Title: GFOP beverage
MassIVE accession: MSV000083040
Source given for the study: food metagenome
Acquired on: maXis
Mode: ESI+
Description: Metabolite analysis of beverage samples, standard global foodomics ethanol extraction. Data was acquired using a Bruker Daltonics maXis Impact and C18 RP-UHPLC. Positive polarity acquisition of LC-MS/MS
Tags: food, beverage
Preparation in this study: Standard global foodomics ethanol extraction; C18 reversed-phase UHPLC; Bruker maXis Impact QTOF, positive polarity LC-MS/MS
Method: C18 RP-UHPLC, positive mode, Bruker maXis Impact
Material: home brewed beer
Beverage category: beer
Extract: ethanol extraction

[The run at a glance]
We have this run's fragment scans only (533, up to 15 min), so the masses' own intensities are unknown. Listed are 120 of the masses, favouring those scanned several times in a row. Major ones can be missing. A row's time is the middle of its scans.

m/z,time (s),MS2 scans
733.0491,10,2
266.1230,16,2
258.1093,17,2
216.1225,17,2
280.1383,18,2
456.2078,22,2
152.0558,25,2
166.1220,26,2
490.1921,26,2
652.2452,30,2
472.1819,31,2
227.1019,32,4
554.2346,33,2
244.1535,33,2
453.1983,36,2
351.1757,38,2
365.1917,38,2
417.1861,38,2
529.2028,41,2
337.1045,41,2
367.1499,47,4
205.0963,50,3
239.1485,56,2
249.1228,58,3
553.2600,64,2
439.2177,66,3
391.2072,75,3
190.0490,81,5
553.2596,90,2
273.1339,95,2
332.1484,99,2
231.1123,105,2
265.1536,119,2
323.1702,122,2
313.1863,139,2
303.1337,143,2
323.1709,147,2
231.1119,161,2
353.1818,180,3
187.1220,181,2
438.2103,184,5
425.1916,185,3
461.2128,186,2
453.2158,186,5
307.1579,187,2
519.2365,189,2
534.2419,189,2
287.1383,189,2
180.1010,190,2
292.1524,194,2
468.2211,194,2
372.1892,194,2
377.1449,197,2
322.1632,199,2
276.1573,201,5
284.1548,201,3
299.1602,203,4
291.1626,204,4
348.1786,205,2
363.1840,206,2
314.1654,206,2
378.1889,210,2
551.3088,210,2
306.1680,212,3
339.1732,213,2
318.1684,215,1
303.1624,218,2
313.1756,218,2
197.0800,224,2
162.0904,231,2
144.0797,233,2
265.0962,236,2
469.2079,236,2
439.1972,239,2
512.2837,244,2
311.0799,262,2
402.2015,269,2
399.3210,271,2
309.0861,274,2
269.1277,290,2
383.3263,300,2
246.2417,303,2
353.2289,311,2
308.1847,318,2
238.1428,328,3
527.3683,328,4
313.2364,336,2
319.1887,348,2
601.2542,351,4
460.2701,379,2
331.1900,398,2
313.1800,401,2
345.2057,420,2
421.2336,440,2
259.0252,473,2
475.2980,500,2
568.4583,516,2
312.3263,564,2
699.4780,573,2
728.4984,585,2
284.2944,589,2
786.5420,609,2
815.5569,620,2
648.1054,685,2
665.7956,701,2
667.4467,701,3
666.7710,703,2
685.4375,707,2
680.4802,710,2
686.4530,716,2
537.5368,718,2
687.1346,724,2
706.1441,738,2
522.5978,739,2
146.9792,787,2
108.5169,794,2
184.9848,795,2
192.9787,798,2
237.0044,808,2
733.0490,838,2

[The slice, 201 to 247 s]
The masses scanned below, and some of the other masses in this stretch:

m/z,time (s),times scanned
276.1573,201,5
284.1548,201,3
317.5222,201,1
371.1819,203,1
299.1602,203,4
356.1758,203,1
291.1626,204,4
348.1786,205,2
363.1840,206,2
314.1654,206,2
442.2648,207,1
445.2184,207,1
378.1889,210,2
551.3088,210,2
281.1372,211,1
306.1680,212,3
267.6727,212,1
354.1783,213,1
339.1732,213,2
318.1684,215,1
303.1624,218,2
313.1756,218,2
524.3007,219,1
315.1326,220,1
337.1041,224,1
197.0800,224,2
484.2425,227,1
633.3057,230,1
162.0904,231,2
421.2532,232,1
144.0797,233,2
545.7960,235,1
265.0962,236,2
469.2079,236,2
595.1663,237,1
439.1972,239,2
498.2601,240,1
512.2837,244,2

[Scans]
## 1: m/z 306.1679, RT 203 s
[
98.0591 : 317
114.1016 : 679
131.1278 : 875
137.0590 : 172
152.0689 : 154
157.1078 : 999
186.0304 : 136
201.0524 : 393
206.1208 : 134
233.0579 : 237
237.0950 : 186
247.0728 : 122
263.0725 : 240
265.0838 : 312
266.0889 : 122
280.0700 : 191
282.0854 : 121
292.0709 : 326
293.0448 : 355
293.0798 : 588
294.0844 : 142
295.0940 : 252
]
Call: Low-mass fragments fit 131.1278 C5H15N4+.

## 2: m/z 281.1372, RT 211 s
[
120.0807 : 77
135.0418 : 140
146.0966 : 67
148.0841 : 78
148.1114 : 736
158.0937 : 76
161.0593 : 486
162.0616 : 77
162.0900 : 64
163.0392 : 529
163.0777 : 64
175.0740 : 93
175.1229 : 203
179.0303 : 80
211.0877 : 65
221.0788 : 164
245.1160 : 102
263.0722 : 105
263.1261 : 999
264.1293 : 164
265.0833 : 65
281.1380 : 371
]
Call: Likely formula C15H20O5 ([M+H]+, ion C15H21O5+).
Assigned peaks:
- 161.0593 C10H9O2+
- 163.0392 C9H7O3+
- 175.0740 C11H11O2+
- 221.0788 C12H13O4+
- 245.1160 C15H17O3+
- 263.1261 C15H19O4+
- 281.1380 C15H21O5+ precursor

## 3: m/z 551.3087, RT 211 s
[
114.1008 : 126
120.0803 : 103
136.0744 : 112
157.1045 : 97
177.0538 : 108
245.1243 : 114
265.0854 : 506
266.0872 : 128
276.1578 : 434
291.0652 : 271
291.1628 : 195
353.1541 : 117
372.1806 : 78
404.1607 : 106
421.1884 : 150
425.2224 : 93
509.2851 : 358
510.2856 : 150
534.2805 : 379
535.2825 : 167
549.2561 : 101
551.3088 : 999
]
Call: Ion formula C28H39N8O4+; adduct and structure open. Likely class: 2-arylbenzofuran flavonoids. A better scan would help confirm this.
Assigned peaks:
- 114.1008 C5H12N3+
- 120.0803 C8H10N+
- 136.0744 C8H10NO+
- 177.0538 C10H9O3+
- 265.0854 C17H13O3+
- 276.1578 C16H22NO3+
- 372.1806 C22H22N5O+
- 404.1607 C23H22N3O4+
- 421.1884 C26H23N5O+•
- 509.2851 C27H37N6O4+
- 534.2805 C28H36N7O4+
- 551.3088 C28H39N8O4+ precursor

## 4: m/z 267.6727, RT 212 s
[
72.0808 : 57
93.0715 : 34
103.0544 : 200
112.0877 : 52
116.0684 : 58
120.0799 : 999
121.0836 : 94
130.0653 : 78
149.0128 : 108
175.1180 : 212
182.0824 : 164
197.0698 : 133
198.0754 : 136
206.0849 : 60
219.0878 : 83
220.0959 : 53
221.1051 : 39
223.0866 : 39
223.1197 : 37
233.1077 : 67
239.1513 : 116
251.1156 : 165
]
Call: Unassigned.

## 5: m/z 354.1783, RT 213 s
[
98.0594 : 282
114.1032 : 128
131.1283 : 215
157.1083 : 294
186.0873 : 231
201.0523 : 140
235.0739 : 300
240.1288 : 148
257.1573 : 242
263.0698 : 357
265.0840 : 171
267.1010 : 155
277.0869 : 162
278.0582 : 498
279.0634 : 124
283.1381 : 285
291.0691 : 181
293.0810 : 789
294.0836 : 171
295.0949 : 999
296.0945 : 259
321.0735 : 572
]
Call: Low-mass fragments fit 131.1283 C5H15N4+.

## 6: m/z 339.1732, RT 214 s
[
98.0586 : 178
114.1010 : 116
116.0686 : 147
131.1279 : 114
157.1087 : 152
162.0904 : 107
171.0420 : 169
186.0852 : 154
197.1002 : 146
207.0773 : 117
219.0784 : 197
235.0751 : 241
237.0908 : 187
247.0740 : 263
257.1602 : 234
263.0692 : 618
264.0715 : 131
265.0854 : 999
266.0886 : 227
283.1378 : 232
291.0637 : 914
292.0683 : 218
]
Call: Low-mass fragments fit 131.1279 C5H15N4+, 114.1010 C5H12N3+.

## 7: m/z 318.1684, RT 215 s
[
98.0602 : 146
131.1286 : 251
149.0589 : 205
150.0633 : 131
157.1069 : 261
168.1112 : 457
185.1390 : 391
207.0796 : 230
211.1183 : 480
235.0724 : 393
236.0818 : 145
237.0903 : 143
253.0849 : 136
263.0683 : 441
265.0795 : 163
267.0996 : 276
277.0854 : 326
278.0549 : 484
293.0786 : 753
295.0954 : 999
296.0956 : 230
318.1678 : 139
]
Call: Low-mass fragments fit 131.1286 C5H15N4+, 98.0602 C5H8NO+.

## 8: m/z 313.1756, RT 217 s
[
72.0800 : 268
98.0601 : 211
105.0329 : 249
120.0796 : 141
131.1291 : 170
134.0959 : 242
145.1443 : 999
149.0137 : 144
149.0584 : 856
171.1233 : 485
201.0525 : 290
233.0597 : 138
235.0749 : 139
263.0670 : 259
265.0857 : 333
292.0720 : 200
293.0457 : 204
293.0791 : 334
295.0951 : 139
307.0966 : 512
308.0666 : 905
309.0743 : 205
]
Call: Low-mass fragments fit 145.1443 C6H17N4+, 134.0959 C9H12N+, 131.1291 C5H15N4+, 120.0796 C8H10N+, 98.0601 C5H8NO+, 72.0800 C4H10N+.

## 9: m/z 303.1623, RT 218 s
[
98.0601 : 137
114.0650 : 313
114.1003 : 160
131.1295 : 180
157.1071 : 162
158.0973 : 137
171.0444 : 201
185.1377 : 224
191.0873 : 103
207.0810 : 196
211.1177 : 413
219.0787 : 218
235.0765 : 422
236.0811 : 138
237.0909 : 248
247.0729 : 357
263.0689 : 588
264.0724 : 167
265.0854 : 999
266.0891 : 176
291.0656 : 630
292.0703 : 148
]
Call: Low-mass fragments fit 131.1295 C5H15N4+, 98.0601 C5H8NO+.

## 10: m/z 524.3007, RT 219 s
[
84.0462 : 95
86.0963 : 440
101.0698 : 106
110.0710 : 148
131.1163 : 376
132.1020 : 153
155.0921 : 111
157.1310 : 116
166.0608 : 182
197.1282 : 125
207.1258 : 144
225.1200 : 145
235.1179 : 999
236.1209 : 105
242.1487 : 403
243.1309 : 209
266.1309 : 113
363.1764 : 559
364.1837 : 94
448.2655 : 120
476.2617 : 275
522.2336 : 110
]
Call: Low-mass fragments fit 132.1020 C6H14NO2+, 101.0698 C4H9N2O+, 86.0963 C5H12N+. Possible markers: 86.0963 (leucine or isoleucine immonium).

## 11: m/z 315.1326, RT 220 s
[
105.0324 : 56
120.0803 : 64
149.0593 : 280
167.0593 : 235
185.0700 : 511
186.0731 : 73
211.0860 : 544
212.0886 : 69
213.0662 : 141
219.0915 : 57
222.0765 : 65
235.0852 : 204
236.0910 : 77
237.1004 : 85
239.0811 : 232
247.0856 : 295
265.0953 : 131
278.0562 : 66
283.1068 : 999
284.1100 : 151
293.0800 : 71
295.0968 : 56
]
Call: Reads as metal adduct ion.

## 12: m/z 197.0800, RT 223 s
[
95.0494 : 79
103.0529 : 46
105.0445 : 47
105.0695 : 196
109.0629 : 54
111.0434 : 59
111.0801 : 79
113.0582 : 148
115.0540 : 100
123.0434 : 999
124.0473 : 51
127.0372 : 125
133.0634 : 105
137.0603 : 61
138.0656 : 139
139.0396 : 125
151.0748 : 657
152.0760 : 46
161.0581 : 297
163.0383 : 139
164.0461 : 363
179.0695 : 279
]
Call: Likely formula C10H12O4 ([M+H]+, ion C10H13O4+).
Assigned peaks:
- 95.0494 C6H7O+
- 103.0529 C8H7+
- 105.0695 C8H9+
- 111.0434 C6H7O2+
- 111.0801 C7H11O+
- 113.0582 C6H9O2+
- 115.0540 C9H7+
- 123.0434 C7H7O2+
- 127.0372 C6H7O3+
- 133.0634 C9H9O+
- 138.0656 C8H10O2+•
- 151.0748 C9H11O2+
- 161.0581 C10H9O2+
- 163.0383 C9H7O3+
- 164.0461 C9H8O3+•
- 179.0695 C10H11O3+
Chance of each structure for C10H12O4 [M+H]+:
- Phlorisobutyrophenone, CC(C)C(=O)c1c(O)cc(O)cc1O 0.34
- 1-(2,4,6-trihydroxyphenyl)butan-1-one, CCCC(=O)c1c(O)cc(O)cc1O 0.12
- 1-(2,4,6-trihydroxyphenyl)butan-2-one, CCC(=O)Cc1c(O)cc(O)cc1O 0.07
- 2',4',5'-Trihydroxybutyrophenone, CCCC(=O)c1cc(O)c(O)cc1O 0.06
- 1-(2,4-dihydroxy-6-methoxyphenyl)propan-1-one, CCC(=O)c1c(O)cc(O)cc1OC 0.05
- not listed 0.36

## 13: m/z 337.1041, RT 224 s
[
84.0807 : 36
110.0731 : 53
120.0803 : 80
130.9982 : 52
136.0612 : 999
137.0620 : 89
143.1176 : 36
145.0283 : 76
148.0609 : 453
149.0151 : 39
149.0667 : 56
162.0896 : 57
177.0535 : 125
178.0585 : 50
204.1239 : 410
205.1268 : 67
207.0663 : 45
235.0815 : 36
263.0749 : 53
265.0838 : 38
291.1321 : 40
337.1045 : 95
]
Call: Ion formula C18H18NaO5+; adduct and structure open. Another ion of the same compound would help confirm this. Some main peaks are unassigned, so the spectrum may be mixed.

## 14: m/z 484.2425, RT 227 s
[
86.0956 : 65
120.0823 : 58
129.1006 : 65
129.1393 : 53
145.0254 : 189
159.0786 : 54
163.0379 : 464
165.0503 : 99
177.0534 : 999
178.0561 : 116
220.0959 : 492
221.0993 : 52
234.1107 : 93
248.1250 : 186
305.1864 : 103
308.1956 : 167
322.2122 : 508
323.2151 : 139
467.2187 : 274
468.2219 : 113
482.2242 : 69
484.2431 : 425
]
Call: Level 4: C26H34N3O6+.
Assigned peaks:
- 86.0956 C5H12N+
- 129.1006 C6H13N2O+
- 159.0786 C11H11O+
- 163.0379 C9H7O3+
- 165.0503 C4H9N2O5+
- 177.0534 C10H9O3+
- 220.0959 C12H14NO3+
- 234.1107 C13H16NO3+
- 248.1250 C14H18NO3+
- 308.1956 C16H26N3O3+
- 484.2431 C26H34N3O6+ precursor

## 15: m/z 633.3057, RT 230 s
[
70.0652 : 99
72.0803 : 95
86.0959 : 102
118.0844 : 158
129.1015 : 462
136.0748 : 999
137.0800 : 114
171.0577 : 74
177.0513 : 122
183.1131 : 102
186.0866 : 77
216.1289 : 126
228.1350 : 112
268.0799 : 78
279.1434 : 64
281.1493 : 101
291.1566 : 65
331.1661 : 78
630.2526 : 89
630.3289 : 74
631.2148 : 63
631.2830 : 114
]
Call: Low-mass fragments fit 118.0844 C5H12NO2+, 86.0959 C5H12N+, 72.0803 C4H10N+, 70.0652 C4H8N+.

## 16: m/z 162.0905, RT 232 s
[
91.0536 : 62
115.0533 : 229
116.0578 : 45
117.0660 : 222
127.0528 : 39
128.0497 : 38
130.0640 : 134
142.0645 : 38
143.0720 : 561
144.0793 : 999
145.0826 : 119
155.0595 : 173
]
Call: Likely Indole-3-ethanol, OCCc1c[nH]c2ccccc12 (C10H11NO, [M+H]+). Likely class: Indoles and derivatives.
Assigned peaks:
- 91.0536 C7H7+
- 115.0533 C9H7+
- 130.0640 C9H8N+ indolylmethyl (quinolinium)
- 143.0720 C10H9N+•
- 144.0793 C10H10N+
Chance of each structure for C10H11NO [M+H]+:
- Indole-3-ethanol, OCCc1c[nH]c2ccccc12 0.77
- not listed 0.23

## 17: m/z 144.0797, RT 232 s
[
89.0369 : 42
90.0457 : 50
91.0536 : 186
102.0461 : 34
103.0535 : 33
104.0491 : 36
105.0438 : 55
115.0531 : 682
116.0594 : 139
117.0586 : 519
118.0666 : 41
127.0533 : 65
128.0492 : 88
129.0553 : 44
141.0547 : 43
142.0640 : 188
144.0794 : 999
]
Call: Elutes with scan 16, and together they fit one molecule, C10H11NO, as [M+H]+ there and [M+H-H2O]+ here. That would make the ion C10H10N+.
Assigned peaks:
- 89.0369 C7H5+
- 91.0536 C7H7+
- 103.0535 C8H7+
- 104.0491 C7H6N+
- 115.0531 C9H7+
- 127.0533 C10H7+
- 128.0492 C9H6N+
- 144.0794 C10H10N+ precursor

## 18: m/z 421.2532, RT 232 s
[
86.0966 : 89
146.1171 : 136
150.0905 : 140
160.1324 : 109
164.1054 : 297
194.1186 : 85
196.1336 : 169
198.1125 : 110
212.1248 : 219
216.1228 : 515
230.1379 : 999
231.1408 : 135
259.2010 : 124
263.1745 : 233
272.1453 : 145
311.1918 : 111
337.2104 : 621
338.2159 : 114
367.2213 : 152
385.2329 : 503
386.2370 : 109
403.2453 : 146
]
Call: Losses from the precursor: 2 H2O to 385.2329, 3 H2O to 367.2213, C6H10O5 to 259.2010. Low-mass fragments fit 86.0966 C5H12N+.

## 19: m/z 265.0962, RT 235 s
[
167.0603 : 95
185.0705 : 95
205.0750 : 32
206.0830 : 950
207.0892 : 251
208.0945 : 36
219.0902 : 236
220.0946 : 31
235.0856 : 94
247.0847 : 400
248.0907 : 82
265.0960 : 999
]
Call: Likely Perlolyrine, OCc1ccc(-c2nccc3c2[nH]c2ccccc23)o1 (C16H12N2O2, [M+H]+).
Assigned peaks:
- 167.0603 C11H7N2+ (*c1nccc2c1[nH]c1ccccc12)
- 185.0705 C11H9N2O+
- 206.0830 C14H10N2+•
- 219.0902 C15H11N2+
- 235.0856 C15H11N2O+
- 247.0847 C16H11N2O+
- 265.0960 C16H13N2O2+ precursor
Chance of each structure for C16H12N2O2 [M+H]+:
- Perlolyrine, OCc1ccc(-c2nccc3c2[nH]c2ccccc23)o1 0.74
- not listed 0.26

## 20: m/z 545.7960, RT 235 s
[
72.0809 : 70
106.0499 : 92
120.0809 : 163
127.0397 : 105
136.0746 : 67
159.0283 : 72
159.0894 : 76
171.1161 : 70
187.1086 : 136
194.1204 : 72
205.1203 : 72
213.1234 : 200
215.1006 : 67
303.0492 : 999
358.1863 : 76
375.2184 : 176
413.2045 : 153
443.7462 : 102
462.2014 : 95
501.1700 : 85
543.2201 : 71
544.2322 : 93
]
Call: Low-mass fragments fit 171.1161 C13H15+, 120.0809 C8H10N+, 106.0499 C3H8NO3+, 72.0809 C4H10N+. Possible markers: 120.0809 (phenylalanine immonium).

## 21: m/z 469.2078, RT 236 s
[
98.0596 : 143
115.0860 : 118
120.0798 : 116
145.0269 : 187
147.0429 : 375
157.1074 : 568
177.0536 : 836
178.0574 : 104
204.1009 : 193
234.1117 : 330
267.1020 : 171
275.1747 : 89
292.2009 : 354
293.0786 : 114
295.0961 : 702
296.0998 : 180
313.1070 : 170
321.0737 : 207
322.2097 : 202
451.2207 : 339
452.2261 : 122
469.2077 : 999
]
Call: Probably not a sample metabolite as such: calcium adduct ion, CaC18H36N3O7Na+.

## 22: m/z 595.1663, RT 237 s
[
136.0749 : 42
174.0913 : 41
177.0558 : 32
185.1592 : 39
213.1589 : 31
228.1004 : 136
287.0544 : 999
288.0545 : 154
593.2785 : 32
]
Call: Ion formula C27H31O15+; adduct and structure open. Likely class: Flavonoids.
Assigned peaks:
- 287.0544 C15H11O6+

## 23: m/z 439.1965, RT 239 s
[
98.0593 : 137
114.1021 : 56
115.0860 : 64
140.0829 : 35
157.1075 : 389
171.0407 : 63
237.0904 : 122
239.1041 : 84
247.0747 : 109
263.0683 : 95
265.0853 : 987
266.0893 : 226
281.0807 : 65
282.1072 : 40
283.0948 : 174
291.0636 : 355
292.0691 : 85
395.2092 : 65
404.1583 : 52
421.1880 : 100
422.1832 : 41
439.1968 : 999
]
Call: [M+H]+ of C23H26N4O5; a weak lead is NC(N)=NCCCCNC(=O)C1c2cc(C=CC(=O)O)ccc2OC1c1ccc(O)cc1 or something close to it.
Assigned peaks:
- 98.0593 C5H8NO+
- 114.1021 C5H12N3+
- 115.0860 C5H11N2O+
- 157.1075 C6H13N4O+
- 237.0904 C16H13O2+
- 247.0747 C17H11O2+
- 263.0683 C17H11O3+
- 265.0853 C17H13O3+
- 281.0807 C17H13O4+
- 282.1072 C12H16N3O5+
- 283.0948 C17H15O4+
- 291.0636 C18H11O4+
- 404.1583 C23H22N3O4+
- 439.1968 C23H27N4O5+ precursor
Chance of each structure for C23H26N4O5 [M+H]+:
- NC(N)=NCCCCNC(=O)C1c2cc(C=CC(=O)O)ccc2OC1c1ccc(O)cc1 0.38
- NC(N)=NCCCCNC(=O)C=Cc1ccc2c(c1)C(C(=O)O)C(c1ccc(O)cc1)O2 0.07
- N=C(N)NCCCCNC(=O)C1C(=Cc2ccc(O)cc2)C(=O)OC1c1ccc(O)cc1 (in silico) 0.03
- not listed 0.52

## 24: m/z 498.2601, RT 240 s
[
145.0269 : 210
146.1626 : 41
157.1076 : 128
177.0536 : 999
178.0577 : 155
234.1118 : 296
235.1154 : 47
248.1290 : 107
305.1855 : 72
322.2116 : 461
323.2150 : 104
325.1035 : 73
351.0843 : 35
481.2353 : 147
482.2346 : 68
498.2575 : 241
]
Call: Ion formula C27H36N3O6+; adduct and structure open. Likely class: Cinnamic acids and derivatives.
Assigned peaks:
- 145.0269 C9H5O2+
- 177.0536 C10H9O3+
- 234.1118 C13H16NO3+
- 248.1290 C17H16N2+•
- 305.1855 C17H25N2O3+
- 322.2116 C17H28N3O3+

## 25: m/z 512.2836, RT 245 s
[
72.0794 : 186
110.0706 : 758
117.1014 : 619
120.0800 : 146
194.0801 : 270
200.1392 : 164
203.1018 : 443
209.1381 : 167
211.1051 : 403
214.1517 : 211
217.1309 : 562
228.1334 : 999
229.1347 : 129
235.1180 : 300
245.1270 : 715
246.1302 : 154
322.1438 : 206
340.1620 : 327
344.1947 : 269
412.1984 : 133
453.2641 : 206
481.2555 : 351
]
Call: Low-mass fragments fit 120.0800 C8H10N+, 117.1014 C5H13N2O+, 72.0794 C4H10N+.

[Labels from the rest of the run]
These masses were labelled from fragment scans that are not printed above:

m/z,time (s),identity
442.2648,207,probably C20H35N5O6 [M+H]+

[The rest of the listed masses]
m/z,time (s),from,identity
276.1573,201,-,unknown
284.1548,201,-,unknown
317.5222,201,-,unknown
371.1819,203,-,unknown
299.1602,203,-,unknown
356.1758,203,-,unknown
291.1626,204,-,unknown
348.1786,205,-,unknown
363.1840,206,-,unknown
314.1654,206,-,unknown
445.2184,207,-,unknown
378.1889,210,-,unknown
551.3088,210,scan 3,probably C28H39N8O4+
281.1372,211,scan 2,probably C15H20O5 [M+H]+
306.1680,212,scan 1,unknown
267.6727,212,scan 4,unknown
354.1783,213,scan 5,unknown
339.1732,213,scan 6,unknown
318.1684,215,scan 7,unknown
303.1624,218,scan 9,unknown
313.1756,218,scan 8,unknown
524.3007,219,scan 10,unknown
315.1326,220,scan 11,probably a metal adduct ion
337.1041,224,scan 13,probably C18H18NaO5+ (the spectrum may be mixed)
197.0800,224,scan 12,probably C10H12O4 [M+H]+
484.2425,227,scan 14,C26H34N3O6+
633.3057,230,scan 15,unknown
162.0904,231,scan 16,"likely Indole-3-ethanol, C10H11NO [M+H]+"
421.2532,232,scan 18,unknown
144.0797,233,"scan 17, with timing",probably [M+H-H2O]+ of the molecule that gives 162.0904 (likely Indole-3-ethanol)
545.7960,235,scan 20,unknown
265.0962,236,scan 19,"likely Perlolyrine, C16H12N2O2 [M+H]+"
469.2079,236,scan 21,probably a calcium adduct ion
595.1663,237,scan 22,C27H31O15+
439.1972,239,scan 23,"tentatively NC(N)=NCCCCNC(=O)C1c2cc(C=CC(=O)O)ccc2OC1c1ccc(O)cc1 or an isomer, C23H26N4O5 [M+H]+"
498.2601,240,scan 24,C27H36N3O6+
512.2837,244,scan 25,unknown

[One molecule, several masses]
- At 231 s, 2 masses probably come from one molecule, likely Indole-3-ethanol (C10H11NO): 162.0904 [M+H]+ and 144.0797 [M+H-H2O]+.